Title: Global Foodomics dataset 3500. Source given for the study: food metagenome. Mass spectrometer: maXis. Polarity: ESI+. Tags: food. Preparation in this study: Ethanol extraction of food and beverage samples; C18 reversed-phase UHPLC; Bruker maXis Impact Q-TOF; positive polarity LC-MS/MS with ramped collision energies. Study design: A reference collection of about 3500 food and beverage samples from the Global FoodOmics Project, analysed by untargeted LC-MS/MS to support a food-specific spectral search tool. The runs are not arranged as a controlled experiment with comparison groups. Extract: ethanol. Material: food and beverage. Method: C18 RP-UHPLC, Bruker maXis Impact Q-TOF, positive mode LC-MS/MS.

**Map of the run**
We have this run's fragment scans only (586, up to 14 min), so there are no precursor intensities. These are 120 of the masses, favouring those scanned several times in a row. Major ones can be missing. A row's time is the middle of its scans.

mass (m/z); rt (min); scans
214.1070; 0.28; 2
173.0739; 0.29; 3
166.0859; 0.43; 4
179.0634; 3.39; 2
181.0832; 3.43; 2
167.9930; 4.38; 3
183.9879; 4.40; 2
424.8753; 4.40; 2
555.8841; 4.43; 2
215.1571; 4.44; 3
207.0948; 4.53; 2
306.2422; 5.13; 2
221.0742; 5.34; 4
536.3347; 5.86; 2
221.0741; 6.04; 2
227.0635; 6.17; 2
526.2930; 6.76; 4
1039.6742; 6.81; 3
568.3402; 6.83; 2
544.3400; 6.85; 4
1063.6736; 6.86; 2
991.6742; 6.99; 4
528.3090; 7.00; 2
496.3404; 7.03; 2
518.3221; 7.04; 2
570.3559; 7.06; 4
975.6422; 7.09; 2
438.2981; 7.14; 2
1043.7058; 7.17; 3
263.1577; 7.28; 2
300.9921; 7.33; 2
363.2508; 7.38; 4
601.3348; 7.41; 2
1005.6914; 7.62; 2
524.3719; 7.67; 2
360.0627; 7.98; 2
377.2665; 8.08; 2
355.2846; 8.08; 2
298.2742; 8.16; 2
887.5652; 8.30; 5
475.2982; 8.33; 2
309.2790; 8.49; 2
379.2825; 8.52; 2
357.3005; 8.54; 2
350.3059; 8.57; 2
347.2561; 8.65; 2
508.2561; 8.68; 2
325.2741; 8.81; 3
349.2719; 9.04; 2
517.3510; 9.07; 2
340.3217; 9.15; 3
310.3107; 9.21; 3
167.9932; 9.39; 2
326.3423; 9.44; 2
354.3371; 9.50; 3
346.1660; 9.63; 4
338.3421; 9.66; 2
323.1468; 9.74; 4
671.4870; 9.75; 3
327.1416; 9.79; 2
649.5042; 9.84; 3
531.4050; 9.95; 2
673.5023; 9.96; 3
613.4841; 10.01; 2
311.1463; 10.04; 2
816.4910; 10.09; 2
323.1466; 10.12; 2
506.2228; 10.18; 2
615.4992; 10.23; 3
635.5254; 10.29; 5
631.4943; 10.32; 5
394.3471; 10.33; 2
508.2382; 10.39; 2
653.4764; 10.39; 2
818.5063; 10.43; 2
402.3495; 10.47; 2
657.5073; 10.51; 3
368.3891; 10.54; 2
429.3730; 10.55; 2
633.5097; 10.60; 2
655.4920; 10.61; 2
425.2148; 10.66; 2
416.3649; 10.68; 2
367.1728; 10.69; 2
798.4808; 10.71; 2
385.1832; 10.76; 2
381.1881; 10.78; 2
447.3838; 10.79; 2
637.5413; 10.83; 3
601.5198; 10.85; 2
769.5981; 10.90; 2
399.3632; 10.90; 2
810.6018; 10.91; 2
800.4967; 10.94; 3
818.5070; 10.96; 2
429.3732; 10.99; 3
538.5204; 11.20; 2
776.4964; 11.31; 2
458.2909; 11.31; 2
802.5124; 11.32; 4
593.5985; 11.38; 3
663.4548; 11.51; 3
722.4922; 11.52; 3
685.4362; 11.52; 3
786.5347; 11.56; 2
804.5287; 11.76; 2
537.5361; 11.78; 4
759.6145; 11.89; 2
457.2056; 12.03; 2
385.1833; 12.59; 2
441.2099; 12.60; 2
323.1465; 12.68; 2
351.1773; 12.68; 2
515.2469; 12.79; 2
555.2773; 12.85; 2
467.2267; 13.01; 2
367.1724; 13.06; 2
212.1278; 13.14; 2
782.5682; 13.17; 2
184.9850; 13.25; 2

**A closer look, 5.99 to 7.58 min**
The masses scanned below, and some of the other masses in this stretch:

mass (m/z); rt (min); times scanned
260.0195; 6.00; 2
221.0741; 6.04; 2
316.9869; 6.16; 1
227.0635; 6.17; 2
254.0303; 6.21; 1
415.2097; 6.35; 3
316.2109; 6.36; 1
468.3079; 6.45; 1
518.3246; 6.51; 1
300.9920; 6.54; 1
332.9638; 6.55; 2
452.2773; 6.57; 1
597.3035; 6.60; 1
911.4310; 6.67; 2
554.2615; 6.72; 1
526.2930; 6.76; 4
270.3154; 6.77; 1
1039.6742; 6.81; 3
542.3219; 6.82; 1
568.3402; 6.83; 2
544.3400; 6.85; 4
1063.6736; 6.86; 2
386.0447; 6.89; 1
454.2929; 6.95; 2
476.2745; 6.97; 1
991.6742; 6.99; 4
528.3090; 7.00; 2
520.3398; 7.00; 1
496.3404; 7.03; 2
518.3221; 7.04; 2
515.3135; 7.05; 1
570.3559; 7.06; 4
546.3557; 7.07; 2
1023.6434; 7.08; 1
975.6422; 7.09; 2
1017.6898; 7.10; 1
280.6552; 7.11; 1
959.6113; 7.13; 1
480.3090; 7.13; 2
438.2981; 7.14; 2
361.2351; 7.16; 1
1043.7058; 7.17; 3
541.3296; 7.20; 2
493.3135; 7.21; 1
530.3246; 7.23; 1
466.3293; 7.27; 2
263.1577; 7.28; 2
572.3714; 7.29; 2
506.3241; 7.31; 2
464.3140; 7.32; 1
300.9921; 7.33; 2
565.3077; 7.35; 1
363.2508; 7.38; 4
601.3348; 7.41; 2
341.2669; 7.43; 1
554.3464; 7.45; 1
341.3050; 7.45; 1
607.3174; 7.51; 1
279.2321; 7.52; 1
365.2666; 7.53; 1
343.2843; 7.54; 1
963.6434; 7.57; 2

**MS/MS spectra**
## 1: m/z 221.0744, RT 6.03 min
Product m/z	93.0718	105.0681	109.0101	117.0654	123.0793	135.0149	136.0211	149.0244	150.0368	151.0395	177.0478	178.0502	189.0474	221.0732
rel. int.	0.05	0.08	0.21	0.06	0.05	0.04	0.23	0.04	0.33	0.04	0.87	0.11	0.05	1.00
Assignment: 2-(4-Morpholinyl)benzothiazole, c1ccc2sc(N3CCOCC3)nc2c1; C11H12N2OS, [M+H]+. No standard was run. Class: Benzothiazoles.
Candidates for C11H12N2OS [M+H]+, with the chance of each:
- 2-(4-Morpholinyl)benzothiazole, c1ccc2sc(N3CCOCC3)nc2c1 0.93
- none of these 0.07
Annotated peaks:
- m/z 109.0101 C6H5S+
- m/z 123.0793 C8H11O+
- m/z 136.0211 C7H6NS+ (*c1nc2ccccc2s1)
- m/z 150.0368 C8H8NS+
- m/z 177.0478 C9H9N2S+
- m/z 189.0474 C10H9N2S+
- m/z 221.0732 C11H13N2OS+ precursor

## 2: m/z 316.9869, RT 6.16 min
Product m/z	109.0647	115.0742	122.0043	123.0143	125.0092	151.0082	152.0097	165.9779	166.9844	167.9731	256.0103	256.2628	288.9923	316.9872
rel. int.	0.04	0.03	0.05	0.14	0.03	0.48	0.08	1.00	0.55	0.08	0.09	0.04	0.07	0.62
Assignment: Likely formula C14H8N2OS3 ([M+H]+, ion C14H9N2OS3+).
Candidates for C14H8N2OS3 [M+H]+, with the chance of each:
- O=c1sc2ccccc2n1Sc1nc2ccccc2s1 (in silico) 0.10
- O=c1sc2ccccc2n1N=c1sc2ccccc2s1 (in silico) 0.05
- 2-(1,3-benzothiazol-2-yldisulfanyl)-1,3-benzoxazole, c1ccc2oc(SSc3nc4ccccc4s3)nc2c1 0.03
- none of these 0.82
Annotated peaks:
- m/z 123.0143 C6H5NS+•
- m/z 151.0082 C7H5NOS+•
- m/z 165.9779 C7H4NS2+
- m/z 288.9923 C13H9N2S3+
- m/z 316.9872 C14H9N2OS3+ precursor

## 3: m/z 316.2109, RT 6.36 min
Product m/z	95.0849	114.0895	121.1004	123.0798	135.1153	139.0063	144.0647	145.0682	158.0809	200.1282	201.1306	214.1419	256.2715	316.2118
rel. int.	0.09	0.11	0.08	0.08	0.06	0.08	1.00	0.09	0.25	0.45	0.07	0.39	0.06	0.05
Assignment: Ion formula probably C16H30NO5+.
Annotated peaks:
- m/z 95.0849 C7H11+
- m/z 121.1004 C9H13+
- m/z 123.0798 C8H11O+
- m/z 144.0647 C6H10NO3+
- m/z 158.0809 C7H12NO3+
- m/z 200.1282 C10H18NO3+
- m/z 316.2118 C16H30NO5+ precursor

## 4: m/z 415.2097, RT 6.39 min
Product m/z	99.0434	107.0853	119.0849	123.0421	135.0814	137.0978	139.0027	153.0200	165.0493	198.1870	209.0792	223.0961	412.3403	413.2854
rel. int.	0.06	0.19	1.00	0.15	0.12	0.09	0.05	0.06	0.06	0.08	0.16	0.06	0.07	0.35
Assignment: The ion is C22H32NaO6+.
Annotated peaks:
- m/z 99.0434 C5H7O2+
- m/z 107.0853 C8H11+
- m/z 119.0849 C9H11+
- m/z 223.0961 C12H15O4+

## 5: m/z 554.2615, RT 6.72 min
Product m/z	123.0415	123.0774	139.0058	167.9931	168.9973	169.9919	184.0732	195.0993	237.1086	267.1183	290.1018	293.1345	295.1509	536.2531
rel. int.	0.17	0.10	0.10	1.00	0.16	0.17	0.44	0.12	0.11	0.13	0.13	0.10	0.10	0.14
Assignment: Unassigned.

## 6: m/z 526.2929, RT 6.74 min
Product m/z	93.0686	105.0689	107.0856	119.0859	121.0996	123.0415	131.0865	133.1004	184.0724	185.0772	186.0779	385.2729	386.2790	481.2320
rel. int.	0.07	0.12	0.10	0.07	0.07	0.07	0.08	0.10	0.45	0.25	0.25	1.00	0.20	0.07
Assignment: The ion is C27H45NO7P+. Class: Glycerophospholipids.
Annotated peaks:
- m/z 105.0689 C8H9+
- m/z 107.0856 C8H11+
- m/z 119.0859 C9H11+
- m/z 133.1004 C10H13+
- m/z 184.0724 C5H15NO4P+
- m/z 385.2729 C25H37O3+

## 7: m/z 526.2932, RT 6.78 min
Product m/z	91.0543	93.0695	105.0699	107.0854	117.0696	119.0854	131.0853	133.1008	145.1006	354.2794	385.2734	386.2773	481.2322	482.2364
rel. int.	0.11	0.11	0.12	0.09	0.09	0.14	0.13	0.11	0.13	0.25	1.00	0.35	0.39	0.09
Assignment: LPE 22:6, C27H44NO7P, [M+H]+; lysophosphatidylethanolamine by its class-specific fragments. The chain is known only by its carbons and double bonds.
Annotated peaks:
- m/z 91.0543 C7H7+
- m/z 93.0695 C7H9+
- m/z 105.0699 C8H9+
- m/z 107.0854 C8H11+
- m/z 117.0696 C9H9+
- m/z 119.0854 C9H11+
- m/z 131.0853 C10H11+
- m/z 133.1008 C10H13+
- m/z 145.1006 C11H13+
- m/z 354.2794 C24H36NO+
- m/z 385.2734 C25H37O3+
- m/z 481.2322 C25H38O7P+

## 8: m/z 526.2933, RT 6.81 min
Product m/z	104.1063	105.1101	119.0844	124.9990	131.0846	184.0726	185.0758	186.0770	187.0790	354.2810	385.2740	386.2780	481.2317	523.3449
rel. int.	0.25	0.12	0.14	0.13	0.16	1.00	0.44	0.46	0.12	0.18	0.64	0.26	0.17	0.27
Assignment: The ion is C27H45NO7P+. Class: Glycerophospholipids.
Annotated peaks:
- m/z 104.1063 C5H14NO+
- m/z 119.0844 C9H11+
- m/z 124.9990 C2H6O4P+
- m/z 131.0846 C10H11+
- m/z 184.0726 C5H15NO4P+
- m/z 385.2740 C25H37O3+

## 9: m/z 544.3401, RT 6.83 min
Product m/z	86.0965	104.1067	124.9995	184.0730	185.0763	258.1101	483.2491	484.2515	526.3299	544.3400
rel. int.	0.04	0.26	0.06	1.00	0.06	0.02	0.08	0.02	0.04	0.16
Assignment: Level 3: LPC 20:4 | C28H50NO7P | [M+H]+.
Annotated peaks:
- m/z 86.0965 C5H12N+
- m/z 104.1067 C5H14NO+
- m/z 124.9995 C2H6O4P+
- m/z 184.0730 C5H15NO4P+
- m/z 526.3299 C28H49NO6P+
- m/z 544.3400 C28H51NO7P+ precursor

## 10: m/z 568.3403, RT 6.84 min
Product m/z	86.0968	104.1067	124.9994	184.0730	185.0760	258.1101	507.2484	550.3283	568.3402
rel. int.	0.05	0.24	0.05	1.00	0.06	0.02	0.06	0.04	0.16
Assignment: Lipid: LPC 22:6 (C30H50NO7P, [M+H]+). The chain is known only by its carbons and double bonds.
Annotated peaks:
- m/z 86.0968 C5H12N+
- m/z 104.1067 C5H14NO+
- m/z 124.9994 C2H6O4P+
- m/z 184.0730 C5H15NO4P+
- m/z 550.3283 C30H49NO6P+
- m/z 568.3402 C30H51NO7P+ precursor

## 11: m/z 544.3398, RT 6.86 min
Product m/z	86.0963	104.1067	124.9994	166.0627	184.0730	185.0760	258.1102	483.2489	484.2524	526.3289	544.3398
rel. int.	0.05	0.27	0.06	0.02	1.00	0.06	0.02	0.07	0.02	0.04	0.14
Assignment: LPC 20:4, C28H50NO7P, [M+H]+; lysophosphatidylcholine by its class-specific fragments.
Annotated peaks:
- m/z 86.0963 C5H12N+
- m/z 104.1067 C5H14NO+
- m/z 124.9994 C2H6O4P+
- m/z 184.0730 C5H15NO4P+
- m/z 544.3398 C28H51NO7P+ precursor

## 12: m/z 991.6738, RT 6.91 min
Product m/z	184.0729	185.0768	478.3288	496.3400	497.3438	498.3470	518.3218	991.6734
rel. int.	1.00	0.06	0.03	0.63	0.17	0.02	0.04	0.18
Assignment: The ion is C48H101N2O14P2+. Class: Glycerophospholipids.
Annotated peaks:
- m/z 184.0729 C5H15NO4P+
- m/z 991.6734 C48H101N2O14P2+ precursor

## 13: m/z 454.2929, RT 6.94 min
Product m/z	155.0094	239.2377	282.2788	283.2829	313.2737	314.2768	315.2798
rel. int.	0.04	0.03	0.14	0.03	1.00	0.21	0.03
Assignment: LPE 16:0, C21H44NO7P, [M+H]+; lysophosphatidylethanolamine by its class-specific fragments. Branching and the place of the chain on the backbone are not determined.
Annotated peaks:
- m/z 155.0094 C3H8O5P+
- m/z 282.2788 C18H36NO+
- m/z 313.2737 C19H37O3+

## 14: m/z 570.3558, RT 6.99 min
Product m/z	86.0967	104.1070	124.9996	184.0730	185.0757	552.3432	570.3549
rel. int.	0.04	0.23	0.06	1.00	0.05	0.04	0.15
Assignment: lysophosphatidylcholine; LPC 22:5; C30H52NO7P; [M+H]+. Double-bond position and branching are not determined.
Annotated peaks:
- m/z 104.1070 C5H14NO+
- m/z 124.9996 C2H6O4P+
- m/z 184.0730 C5H15NO4P+
- m/z 570.3549 C30H53NO7P+ precursor

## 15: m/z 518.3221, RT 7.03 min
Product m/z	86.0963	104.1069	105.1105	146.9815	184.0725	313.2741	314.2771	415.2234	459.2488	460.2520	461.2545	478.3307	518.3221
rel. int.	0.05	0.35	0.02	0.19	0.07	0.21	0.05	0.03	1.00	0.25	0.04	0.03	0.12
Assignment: Tentative: LPC 16:0 (C24H50NO7P, [M+Na]+). Compound class: lysophosphatidylcholine.
Annotated peaks:
- m/z 86.0963 C5H12N+
- m/z 104.1069 C5H14NO+
- m/z 146.9815 C2H5NaO4P+
- m/z 313.2741 C19H37O3+
- m/z 459.2488 C21H41NaO7P+
- m/z 518.3221 C24H50NNaO7P+ precursor

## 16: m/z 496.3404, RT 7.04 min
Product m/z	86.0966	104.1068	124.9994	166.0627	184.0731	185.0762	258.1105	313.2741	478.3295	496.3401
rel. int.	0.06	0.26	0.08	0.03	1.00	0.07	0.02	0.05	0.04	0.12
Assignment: Comes out with scan 15, and the two masses fit one molecule, C24H50NO7P, as [M+Na]+ there and [M+H]+ here. LPC 16:0, C24H50NO7P, [M+H]+; lysophosphatidylcholine by its class-specific fragments.
Annotated peaks:
- m/z 86.0966 C5H12N+
- m/z 104.1068 C5H14NO+
- m/z 124.9994 C2H6O4P+
- m/z 184.0731 C5H15NO4P+
- m/z 313.2741 C19H37O3+
- m/z 478.3295 C24H49NO6P+
- m/z 496.3401 C24H51NO7P+ precursor

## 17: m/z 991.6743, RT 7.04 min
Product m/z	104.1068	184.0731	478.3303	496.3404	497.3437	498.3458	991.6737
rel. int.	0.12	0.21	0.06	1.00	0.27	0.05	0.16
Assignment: Appears at about the same time as scan 16, and together they fit one molecule, C24H50NO7P, as [M+H]+ there and [2M+H]+ here. The ion is then C48H101N2O14P2+.
Annotated peaks:
- m/z 104.1068 C5H14NO+
- m/z 184.0731 C5H15NO4P+
- m/z 478.3303 C31H44NO3+
- m/z 991.6737 C48H101N2O14P2+ precursor

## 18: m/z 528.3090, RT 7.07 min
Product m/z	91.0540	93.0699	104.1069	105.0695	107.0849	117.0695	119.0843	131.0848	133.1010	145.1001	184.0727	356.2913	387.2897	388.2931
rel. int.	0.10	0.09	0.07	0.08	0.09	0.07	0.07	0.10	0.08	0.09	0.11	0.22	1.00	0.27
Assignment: The ion is C27H47NO7P+. Class: Glycerophospholipids.
Annotated peaks:
- m/z 91.0540 C7H7+
- m/z 93.0699 C7H9+
- m/z 104.1069 C5H14NO+
- m/z 105.0695 C8H9+
- m/z 107.0849 C8H11+
- m/z 117.0695 C9H9+
- m/z 131.0848 C10H11+
- m/z 133.1010 C10H13+
- m/z 145.1001 C11H13+
- m/z 184.0727 C5H15NO4P+
- m/z 387.2897 C25H39O3+

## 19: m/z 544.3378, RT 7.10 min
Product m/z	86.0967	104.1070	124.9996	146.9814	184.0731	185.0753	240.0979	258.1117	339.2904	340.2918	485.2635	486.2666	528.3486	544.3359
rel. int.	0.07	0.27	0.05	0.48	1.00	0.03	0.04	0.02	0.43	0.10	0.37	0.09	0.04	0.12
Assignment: The ion is C26H52NNaO7P+. Class: Glycerophospholipids.
Annotated peaks:
- m/z 86.0967 C5H12N+
- m/z 104.1070 C5H14NO+
- m/z 146.9814 C2H5NaO4P+
- m/z 339.2904 C24H37N+•
- m/z 485.2635 C23H43NaO7P+
- m/z 544.3359 C26H52NNaO7P+ precursor

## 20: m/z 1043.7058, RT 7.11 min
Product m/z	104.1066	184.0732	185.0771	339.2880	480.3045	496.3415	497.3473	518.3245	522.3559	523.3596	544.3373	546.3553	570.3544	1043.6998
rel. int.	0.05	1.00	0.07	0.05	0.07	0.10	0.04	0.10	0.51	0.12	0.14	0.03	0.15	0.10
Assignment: The ion is C52H105N2O14P2+. Class: Glycerophospholipids.
Annotated peaks:
- m/z 104.1066 C5H14NO+
- m/z 184.0732 C5H15NO4P+
- m/z 339.2880 C21H39O3+
- m/z 496.3415 C31H46NO4+
- m/z 1043.6998 C52H105N2O14P2+ precursor

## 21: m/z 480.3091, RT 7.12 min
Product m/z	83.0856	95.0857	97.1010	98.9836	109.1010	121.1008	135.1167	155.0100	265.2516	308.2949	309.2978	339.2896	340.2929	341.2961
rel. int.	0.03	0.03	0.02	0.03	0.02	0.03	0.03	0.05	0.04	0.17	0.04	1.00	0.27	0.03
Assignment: Level 3: LPE 18:1 | C23H46NO7P | [M+H]+. The chain is known only by its carbons and double bonds.
Annotated peaks:
- m/z 155.0100 C3H8O5P+
- m/z 308.2949 C20H38NO+
- m/z 339.2896 C21H39O3+

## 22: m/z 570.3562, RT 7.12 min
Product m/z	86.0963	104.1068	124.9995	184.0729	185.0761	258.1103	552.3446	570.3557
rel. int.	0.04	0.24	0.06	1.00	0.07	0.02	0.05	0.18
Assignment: Lipid: LPC 22:5 (C30H52NO7P, [M+H]+).
Annotated peaks:
- m/z 104.1068 C5H14NO+
- m/z 124.9995 C2H6O4P+
- m/z 184.0729 C5H15NO4P+
- m/z 552.3446 C30H51NO6P+
- m/z 570.3557 C30H53NO7P+ precursor

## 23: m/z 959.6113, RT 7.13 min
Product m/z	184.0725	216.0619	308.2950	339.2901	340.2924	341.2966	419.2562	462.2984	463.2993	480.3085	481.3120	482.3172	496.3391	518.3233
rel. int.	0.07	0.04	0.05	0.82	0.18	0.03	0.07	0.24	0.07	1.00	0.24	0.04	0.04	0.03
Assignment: Comes out with scan 21, and together they fit one molecule, C23H46NO7P, as [M+H]+ there and [2M+H]+ here. So this ion is probably C46H93N2O14P2+.
Annotated peaks:
- m/z 184.0725 C5H15NO4P+
- m/z 216.0619 C5H15NO6P+
- m/z 308.2950 C20H38NO+
- m/z 339.2901 C21H39O3+

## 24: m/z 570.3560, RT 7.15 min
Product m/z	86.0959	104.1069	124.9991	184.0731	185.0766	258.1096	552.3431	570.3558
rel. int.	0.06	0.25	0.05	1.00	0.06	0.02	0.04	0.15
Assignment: Lipid: LPC 22:5 (C30H52NO7P, [M+H]+). The chain is known only by its carbons and double bonds.
Annotated peaks:
- m/z 86.0959 C5H12N+
- m/z 104.1069 C5H14NO+
- m/z 124.9991 C2H6O4P+
- m/z 184.0731 C5H15NO4P+
- m/z 552.3431 C30H51NO6P+
- m/z 570.3558 C30H53NO7P+ precursor

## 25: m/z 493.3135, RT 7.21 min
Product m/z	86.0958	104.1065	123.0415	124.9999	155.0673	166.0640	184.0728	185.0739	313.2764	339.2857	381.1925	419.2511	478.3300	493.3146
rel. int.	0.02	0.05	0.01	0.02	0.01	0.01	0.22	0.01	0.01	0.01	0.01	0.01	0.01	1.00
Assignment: By mass alone: 104.1065 C5H14NO+, 86.0958 C5H12N+. Possible markers: 104.1065 (choline).

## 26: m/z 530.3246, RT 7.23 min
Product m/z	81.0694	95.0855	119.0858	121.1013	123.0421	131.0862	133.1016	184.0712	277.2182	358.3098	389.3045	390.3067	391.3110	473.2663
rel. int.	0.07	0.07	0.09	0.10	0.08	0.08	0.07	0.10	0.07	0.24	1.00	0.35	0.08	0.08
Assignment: The ion is C27H49NO7P+. Class: Glycerophospholipids.
Annotated peaks:
- m/z 81.0694 C6H9+
- m/z 95.0855 C7H11+
- m/z 119.0858 C9H11+
- m/z 121.1013 C9H13+
- m/z 131.0862 C10H11+
- m/z 133.1016 C10H13+
- m/z 358.3098 C24H40NO+
- m/z 389.3045 C25H41O3+
- m/z 473.2663 C24H42O7P+

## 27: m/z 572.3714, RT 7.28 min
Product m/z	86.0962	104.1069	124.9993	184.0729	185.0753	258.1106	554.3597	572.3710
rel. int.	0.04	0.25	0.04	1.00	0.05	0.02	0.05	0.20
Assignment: LPC 22:4, C30H54NO7P, [M+H]+; lysophosphatidylcholine by its class-specific fragments. The chain is known only by its carbons and double bonds.
Annotated peaks:
- m/z 104.1069 C5H14NO+
- m/z 124.9993 C2H6O4P+
- m/z 184.0729 C5H15NO4P+
- m/z 554.3597 C30H53NO6P+
- m/z 572.3710 C30H55NO7P+ precursor

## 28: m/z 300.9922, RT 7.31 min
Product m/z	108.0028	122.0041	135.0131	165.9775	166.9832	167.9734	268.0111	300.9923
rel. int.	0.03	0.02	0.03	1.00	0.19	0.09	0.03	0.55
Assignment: Likely formula C14H8N2S3 ([M+H]+, ion C14H9N2S3+).
Candidates for C14H8N2S3 [M+H]+, with the chance of each:
- 2-(1,3-benzothiazol-2-ylsulfanyl)-1,3-benzothiazole, c1ccc2sc(Sc3nc4ccccc4s3)nc2c1 0.31
- 1-isothiocyanato-4-(4-isothiocyanatophenyl)sulfanylbenzene, S=C=Nc1ccc(Sc2ccc(N=C=S)cc2)cc1 0.06
- none of these 0.63
Annotated peaks:
- m/z 165.9775 C7H4NS2+
- m/z 300.9923 C14H9N2S3+ precursor

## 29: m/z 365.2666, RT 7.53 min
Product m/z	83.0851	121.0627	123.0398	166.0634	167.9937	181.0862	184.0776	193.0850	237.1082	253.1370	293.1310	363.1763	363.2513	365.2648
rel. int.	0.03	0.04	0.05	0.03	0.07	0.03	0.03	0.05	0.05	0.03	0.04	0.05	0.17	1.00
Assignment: The ion is C20H38NaO4+. Another ion of the same compound would help confirm this.

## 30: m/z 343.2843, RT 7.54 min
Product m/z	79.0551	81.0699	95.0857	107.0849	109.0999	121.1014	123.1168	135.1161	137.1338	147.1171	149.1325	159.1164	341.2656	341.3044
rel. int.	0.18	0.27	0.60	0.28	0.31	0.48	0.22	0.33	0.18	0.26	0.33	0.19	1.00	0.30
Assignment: The ion is C20H39O4+.
Annotated peaks:
- m/z 81.0699 C6H9+
- m/z 95.0857 C7H11+
- m/z 107.0849 C8H11+
- m/z 121.1014 C9H13+
- m/z 123.1168 C9H15+
- m/z 135.1161 C10H15+
- m/z 147.1171 C11H15+
- m/z 149.1325 C11H17+
- m/z 159.1164 C12H15+

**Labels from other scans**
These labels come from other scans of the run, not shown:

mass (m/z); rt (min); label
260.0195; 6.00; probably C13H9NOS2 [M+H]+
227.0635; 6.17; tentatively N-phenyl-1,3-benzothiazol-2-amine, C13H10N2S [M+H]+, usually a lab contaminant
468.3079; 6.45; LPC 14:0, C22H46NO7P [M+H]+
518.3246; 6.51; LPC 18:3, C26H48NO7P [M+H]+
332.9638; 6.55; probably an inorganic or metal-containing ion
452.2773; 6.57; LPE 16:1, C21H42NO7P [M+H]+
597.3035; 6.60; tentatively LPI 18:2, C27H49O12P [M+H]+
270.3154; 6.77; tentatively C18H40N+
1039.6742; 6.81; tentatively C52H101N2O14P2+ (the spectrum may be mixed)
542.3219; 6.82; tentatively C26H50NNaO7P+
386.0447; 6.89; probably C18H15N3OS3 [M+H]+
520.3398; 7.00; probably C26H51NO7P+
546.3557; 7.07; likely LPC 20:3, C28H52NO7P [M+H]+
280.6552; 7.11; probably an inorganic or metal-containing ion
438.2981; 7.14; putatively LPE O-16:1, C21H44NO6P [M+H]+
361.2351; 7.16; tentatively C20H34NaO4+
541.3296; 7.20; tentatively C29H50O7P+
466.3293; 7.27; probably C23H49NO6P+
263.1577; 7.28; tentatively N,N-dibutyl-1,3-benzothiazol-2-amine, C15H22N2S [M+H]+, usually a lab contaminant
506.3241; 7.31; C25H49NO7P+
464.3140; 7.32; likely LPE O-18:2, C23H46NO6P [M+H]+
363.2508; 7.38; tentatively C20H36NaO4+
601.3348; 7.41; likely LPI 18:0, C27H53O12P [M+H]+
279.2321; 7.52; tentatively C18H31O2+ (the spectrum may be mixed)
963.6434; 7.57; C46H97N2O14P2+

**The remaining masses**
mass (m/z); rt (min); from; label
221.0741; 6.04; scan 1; 2-(4-Morpholinyl)benzothiazole, C11H12N2OS [M+H]+, usually a lab contaminant
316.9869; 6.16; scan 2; probably C14H8N2OS3 [M+H]+
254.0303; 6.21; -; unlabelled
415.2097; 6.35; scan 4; C22H32NaO6+
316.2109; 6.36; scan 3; tentatively C16H30NO5+
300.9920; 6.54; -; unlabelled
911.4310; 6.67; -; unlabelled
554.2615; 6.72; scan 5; unlabelled
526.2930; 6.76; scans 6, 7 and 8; LPE 22:6, C27H44NO7P [M+H]+
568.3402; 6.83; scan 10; LPC 22:6, C30H50NO7P [M+H]+
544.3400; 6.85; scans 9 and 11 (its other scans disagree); LPC 20:4, C28H50NO7P [M+H]+
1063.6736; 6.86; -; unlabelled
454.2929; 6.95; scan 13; LPE 16:0, C21H44NO7P [M+H]+
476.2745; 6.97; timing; probably [M+Na]+ of the molecule that gives 454.2929 (LPE 16:0)
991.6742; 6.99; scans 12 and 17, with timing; probably [2M+H]+ of the molecule that gives 496.3404 (LPC 16:0)
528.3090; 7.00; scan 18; C27H47NO7P+
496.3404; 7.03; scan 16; LPC 16:0, C24H50NO7P [M+H]+
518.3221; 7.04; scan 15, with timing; probably [M+Na]+ of the molecule that gives 496.3404 (LPC 16:0)
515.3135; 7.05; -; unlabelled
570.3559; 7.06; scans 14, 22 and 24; LPC 22:5, C30H52NO7P [M+H]+
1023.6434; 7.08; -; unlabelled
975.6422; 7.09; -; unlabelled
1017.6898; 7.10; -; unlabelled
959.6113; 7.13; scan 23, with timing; probably [2M+H]+ of the molecule that gives 480.3090 (LPE 18:1)
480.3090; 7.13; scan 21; LPE 18:1, C23H46NO7P [M+H]+
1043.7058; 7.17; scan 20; C52H105N2O14P2+
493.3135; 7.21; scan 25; unlabelled
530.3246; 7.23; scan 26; C27H49NO7P+
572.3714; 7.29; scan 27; LPC 22:4, C30H54NO7P [M+H]+
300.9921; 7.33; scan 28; probably C14H8N2S3 [M+H]+
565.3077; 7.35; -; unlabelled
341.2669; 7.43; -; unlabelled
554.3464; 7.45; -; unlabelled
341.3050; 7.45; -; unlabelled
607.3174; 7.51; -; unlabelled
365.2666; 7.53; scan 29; probably C20H38NaO4+
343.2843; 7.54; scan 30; C20H39O4+

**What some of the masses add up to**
- At 6.95 min, 2 masses probably come from one molecule, LPE 16:0 (C21H44NO7P): 454.2929 [M+H]+ and 476.2745 [M+Na]+.
- At 7.03 min, 3 masses probably come from one molecule, LPC 16:0 (C24H50NO7P): 496.3404 [M+H]+, 518.3221 [M+Na]+ and 991.6742 [2M+H]+.
- At 7.13 min, 2 masses probably come from one molecule, LPE 18:1 (C23H46NO7P): 480.3090 [M+H]+ and 959.6113 [2M+H]+.